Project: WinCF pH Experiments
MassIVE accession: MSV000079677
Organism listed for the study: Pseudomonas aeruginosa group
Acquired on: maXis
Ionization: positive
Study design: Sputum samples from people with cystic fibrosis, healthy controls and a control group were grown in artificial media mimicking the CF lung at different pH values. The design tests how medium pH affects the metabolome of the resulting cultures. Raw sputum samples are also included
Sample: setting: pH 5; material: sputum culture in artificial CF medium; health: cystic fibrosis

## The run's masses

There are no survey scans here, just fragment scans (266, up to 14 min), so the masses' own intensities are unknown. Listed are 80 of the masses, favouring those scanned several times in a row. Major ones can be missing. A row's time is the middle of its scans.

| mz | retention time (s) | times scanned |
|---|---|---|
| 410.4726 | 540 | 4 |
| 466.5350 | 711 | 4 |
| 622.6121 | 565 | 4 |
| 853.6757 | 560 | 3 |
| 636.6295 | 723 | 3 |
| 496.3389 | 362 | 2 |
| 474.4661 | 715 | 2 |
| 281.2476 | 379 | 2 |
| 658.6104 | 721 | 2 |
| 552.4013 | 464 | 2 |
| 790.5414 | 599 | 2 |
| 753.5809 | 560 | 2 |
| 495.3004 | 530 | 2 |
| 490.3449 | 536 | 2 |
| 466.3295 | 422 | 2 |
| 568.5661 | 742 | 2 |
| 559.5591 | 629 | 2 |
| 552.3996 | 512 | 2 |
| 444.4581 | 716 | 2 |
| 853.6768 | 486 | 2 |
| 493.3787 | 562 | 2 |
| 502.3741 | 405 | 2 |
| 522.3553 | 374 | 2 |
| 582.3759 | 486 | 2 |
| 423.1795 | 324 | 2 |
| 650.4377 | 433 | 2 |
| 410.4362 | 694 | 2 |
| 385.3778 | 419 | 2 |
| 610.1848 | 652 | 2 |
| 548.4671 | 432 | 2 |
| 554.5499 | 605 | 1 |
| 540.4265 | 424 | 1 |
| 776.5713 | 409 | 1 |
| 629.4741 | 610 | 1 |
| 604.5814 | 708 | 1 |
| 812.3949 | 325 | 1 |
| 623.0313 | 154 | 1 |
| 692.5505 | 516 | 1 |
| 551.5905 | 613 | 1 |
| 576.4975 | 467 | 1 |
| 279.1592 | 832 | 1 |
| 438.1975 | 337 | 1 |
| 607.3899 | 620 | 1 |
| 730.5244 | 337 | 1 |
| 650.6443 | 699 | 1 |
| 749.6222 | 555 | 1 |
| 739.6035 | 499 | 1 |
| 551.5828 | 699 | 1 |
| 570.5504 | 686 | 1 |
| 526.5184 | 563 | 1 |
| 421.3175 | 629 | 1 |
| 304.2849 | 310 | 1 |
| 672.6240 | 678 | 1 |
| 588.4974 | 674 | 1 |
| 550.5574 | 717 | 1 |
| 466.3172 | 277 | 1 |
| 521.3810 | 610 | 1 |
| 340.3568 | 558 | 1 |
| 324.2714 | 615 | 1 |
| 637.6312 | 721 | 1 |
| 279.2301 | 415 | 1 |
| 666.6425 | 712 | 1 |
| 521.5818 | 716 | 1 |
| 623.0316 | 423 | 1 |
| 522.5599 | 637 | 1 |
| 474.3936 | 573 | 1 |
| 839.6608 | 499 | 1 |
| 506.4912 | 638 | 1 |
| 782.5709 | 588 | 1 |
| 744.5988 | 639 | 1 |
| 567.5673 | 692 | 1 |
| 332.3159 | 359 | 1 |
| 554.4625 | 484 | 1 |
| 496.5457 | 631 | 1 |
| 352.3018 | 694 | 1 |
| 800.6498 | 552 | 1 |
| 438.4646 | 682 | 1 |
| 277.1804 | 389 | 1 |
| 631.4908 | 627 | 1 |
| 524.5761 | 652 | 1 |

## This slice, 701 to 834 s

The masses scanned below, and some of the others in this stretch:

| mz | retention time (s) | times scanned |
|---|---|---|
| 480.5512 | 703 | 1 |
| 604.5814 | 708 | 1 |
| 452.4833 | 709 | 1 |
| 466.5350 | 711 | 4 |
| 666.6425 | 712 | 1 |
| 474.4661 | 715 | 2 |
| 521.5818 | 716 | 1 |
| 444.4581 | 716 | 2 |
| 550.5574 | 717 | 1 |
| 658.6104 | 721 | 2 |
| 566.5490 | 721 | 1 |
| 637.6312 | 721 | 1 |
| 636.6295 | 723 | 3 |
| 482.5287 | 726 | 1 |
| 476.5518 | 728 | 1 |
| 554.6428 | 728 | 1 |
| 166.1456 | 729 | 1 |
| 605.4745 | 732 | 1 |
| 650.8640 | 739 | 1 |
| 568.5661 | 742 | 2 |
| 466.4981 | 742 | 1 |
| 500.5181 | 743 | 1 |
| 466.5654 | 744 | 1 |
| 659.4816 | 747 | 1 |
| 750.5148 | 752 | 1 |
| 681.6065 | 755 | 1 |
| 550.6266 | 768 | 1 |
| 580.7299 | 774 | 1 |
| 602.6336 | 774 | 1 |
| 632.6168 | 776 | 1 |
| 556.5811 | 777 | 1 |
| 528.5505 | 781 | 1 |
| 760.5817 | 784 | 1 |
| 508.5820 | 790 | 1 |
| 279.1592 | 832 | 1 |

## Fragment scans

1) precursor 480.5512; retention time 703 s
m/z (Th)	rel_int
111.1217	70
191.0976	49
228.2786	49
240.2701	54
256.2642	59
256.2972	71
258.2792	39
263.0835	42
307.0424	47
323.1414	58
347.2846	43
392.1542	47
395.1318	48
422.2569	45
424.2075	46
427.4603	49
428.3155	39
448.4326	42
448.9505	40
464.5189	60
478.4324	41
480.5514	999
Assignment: Tentative composition C33H70N+.

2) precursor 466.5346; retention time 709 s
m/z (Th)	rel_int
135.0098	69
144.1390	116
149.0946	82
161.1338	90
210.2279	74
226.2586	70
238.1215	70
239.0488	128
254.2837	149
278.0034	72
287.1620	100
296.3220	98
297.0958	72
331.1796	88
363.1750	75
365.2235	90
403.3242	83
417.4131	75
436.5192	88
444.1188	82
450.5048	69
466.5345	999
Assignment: [M]+ of C32H68N; a weak lead is Tetraoctylammonium, CCCCCCCC[N+](CCCCCCCC)(CCCCCCCC)CCCCCCCC or something close to it.

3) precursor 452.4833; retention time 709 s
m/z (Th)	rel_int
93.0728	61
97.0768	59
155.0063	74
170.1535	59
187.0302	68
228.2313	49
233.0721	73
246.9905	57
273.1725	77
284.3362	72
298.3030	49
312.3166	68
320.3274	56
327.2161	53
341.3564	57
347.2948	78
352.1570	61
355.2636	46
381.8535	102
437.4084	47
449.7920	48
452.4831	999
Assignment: Tentative composition C30H62NO+. This scan alone may not settle the call.

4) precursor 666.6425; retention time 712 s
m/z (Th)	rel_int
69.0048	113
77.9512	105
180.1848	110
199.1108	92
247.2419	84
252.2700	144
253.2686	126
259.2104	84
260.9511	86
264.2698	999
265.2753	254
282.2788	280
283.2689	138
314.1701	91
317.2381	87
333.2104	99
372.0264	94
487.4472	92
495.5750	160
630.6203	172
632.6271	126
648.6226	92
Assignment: A weak lead: Cer 42:1;O3, C42H83NO4, [M+H]+.
Assigned peaks: 247.2419 C18H31+ | 264.2698 C18H34N+ | 282.2788 C18H36NO+ | 630.6203 C42H80NO2+ (loss of 2 H2O)

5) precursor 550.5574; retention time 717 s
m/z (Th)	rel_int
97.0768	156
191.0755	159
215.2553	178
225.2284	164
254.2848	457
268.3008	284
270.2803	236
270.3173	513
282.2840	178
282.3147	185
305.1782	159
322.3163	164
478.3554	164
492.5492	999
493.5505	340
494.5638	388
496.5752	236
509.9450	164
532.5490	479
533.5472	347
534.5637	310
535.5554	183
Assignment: Tentative composition C36H72NO2+.

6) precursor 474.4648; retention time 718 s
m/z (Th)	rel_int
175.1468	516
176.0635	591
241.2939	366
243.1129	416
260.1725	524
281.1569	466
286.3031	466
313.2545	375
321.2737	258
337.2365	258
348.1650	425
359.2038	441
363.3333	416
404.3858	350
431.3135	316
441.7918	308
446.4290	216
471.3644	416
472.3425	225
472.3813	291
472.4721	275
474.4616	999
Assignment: Tentative composition C30H61NNaO+. This ion alone may not settle the call. Much of the strong signal is not assigned to this ion.

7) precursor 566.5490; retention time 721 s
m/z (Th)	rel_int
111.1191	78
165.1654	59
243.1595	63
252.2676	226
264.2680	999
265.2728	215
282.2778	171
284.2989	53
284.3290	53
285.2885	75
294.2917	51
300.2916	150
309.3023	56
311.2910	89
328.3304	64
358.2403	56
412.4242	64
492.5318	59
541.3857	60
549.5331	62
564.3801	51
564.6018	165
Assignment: [M+H]+ of Cer 18:1;O2/18:0, C36H71NO3 (rule-based lipid annotation).
Assigned peaks: 252.2676 C17H34N+ | 264.2680 C18H34N+ | 282.2778 C18H36NO+ | 284.3290 C19H42N+

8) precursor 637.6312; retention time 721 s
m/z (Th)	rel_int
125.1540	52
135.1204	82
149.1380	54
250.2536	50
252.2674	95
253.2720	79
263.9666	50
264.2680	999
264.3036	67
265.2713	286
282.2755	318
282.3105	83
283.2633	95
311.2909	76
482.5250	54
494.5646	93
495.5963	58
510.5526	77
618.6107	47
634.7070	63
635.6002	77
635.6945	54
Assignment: Likely the lipid Cer 41:1;O2 (C41H81NO3, [M+H]+). What was isolated is the M+1 isotope of that ion.

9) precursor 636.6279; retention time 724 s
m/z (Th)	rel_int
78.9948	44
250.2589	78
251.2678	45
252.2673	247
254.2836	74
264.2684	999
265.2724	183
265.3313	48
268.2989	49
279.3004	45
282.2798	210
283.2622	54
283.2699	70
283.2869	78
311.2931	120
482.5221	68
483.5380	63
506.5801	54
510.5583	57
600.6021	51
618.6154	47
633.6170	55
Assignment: ceramide; Cer 18:1;O2/23:0; C41H81NO3; [M+H]+.
Assigned peaks: 252.2673 C17H34N+ | 254.2836 C17H36N+ | 264.2684 C18H34N+ | 268.2989 C18H38N+ | 282.2798 C18H36NO+ | 283.2622 C18H35O2+ | 311.2931 C20H39O2+ | 510.5583 C34H72NO+ (loss of C7H10O2) | 618.6154 C41H80NO2+ (loss of H2O)

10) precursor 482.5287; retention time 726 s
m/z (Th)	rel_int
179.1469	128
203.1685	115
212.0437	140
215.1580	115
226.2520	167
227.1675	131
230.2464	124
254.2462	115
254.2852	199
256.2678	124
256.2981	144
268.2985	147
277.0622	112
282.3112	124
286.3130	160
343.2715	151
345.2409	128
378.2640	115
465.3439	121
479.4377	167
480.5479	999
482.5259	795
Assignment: The ion is C32H68NO+. This scan alone may not settle the call. Much of the strong signal is not assigned to this ion.

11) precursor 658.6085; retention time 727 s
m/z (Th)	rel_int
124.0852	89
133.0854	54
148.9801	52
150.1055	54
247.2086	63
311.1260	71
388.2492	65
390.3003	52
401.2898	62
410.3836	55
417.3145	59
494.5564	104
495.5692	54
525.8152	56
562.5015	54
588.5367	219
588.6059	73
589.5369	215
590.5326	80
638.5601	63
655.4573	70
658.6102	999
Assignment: Appears at about the same time as scan 9, and the two masses fit one molecule, C41H81NO3, as [M+H]+ there and [M+Na]+ here. The ion is then C41H81NNaO3+.

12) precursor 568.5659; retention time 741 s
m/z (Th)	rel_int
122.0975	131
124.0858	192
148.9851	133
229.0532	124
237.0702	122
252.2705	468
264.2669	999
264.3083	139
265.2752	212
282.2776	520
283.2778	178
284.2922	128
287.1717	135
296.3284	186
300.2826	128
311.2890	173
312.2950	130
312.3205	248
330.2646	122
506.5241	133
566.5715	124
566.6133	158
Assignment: Tentative composition C36H74NO3+.

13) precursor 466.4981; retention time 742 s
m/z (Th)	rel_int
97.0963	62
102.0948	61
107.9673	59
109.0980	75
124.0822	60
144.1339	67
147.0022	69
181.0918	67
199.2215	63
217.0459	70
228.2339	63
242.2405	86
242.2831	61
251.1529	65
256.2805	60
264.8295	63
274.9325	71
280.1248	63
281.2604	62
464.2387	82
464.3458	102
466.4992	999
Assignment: Tentative composition C31H64NO+. This scan alone may not settle the call.

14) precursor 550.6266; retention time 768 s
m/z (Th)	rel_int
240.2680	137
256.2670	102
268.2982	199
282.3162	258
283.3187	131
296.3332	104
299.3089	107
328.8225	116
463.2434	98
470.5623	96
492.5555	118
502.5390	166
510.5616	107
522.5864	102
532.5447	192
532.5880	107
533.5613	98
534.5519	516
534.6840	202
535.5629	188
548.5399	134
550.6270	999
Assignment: Tentative composition C38H80N+. This scan alone may not settle the call. Much of the strong signal is not assigned to this ion.

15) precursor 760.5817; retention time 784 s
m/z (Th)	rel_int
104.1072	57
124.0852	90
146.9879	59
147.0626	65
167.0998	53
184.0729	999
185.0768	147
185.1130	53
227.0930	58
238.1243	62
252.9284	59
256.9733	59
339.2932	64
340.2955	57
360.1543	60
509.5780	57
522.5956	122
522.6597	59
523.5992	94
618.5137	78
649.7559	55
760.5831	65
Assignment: [M+H]+ of PC 34:1, C42H82NO8P (rule-based lipid annotation).
Assigned peaks: 104.1072 C5H14NO+ | 184.0729 C5H15NO4P+ | 360.1543 C16H27NO6P+ | 522.5956 C36H76N+ | 760.5831 C42H83NO8P+ precursor

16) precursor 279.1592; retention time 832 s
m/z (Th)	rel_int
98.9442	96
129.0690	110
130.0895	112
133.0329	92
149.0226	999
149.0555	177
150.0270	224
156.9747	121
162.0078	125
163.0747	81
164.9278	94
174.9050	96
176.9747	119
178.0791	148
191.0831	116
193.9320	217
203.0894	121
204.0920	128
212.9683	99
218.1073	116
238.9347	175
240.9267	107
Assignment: C16H23O4+; most likely C16H22O4 as [M+H]+. No structure assigned. Much of the strong signal is not assigned to this ion.

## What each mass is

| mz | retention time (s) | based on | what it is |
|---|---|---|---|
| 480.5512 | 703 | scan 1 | tentatively C33H70N+ |
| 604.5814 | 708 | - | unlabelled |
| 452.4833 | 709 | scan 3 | tentatively C30H62NO+ |
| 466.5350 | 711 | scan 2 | tentatively Tetraoctylammonium or an isomer, C32H68N [M]+, usually a lab contaminant |
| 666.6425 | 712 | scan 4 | tentatively Cer 42:1;O3, C42H83NO4 [M+H]+ |
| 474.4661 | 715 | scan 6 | tentatively C30H61NNaO+ (the spectrum may be mixed) |
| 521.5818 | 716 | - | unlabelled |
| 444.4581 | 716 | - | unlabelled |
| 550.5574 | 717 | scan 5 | tentatively C36H72NO2+ |
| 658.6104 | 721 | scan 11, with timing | probably [M+Na]+ of the molecule that gives 636.6295 (Cer 18:1;O2/23:0) |
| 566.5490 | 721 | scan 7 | Cer 18:1;O2/18:0, C36H71NO3 [M+H]+ |
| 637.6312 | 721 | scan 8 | perhaps an isotope peak of C41H82NO3+ |
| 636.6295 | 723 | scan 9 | Cer 18:1;O2/23:0, C41H81NO3 [M+H]+ |
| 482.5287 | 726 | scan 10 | probably C32H68NO+ (the spectrum may be mixed) |
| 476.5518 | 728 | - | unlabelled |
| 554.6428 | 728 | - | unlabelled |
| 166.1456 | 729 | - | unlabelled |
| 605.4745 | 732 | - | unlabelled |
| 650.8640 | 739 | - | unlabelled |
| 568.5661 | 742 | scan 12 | tentatively C36H74NO3+ |
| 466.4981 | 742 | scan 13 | tentatively C31H64NO+ |
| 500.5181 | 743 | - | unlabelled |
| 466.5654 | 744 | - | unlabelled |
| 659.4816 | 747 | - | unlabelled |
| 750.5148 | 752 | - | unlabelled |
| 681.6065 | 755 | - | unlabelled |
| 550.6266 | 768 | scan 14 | tentatively C38H80N+ (the spectrum may be mixed) |
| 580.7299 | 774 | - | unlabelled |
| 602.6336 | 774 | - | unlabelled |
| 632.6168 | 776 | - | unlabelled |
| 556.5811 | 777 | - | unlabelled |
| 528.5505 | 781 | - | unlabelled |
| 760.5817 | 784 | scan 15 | PC 34:1, C42H82NO8P [M+H]+ |
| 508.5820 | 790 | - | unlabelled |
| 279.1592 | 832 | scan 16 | probably C16H22O4 [M+H]+ (the spectrum may be mixed) |

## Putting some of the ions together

- At 723 s, 2 masses probably come from one molecule, Cer 18:1;O2/23:0 (C41H81NO3): 636.6295 [M+H]+ and 658.6104 [M+Na]+.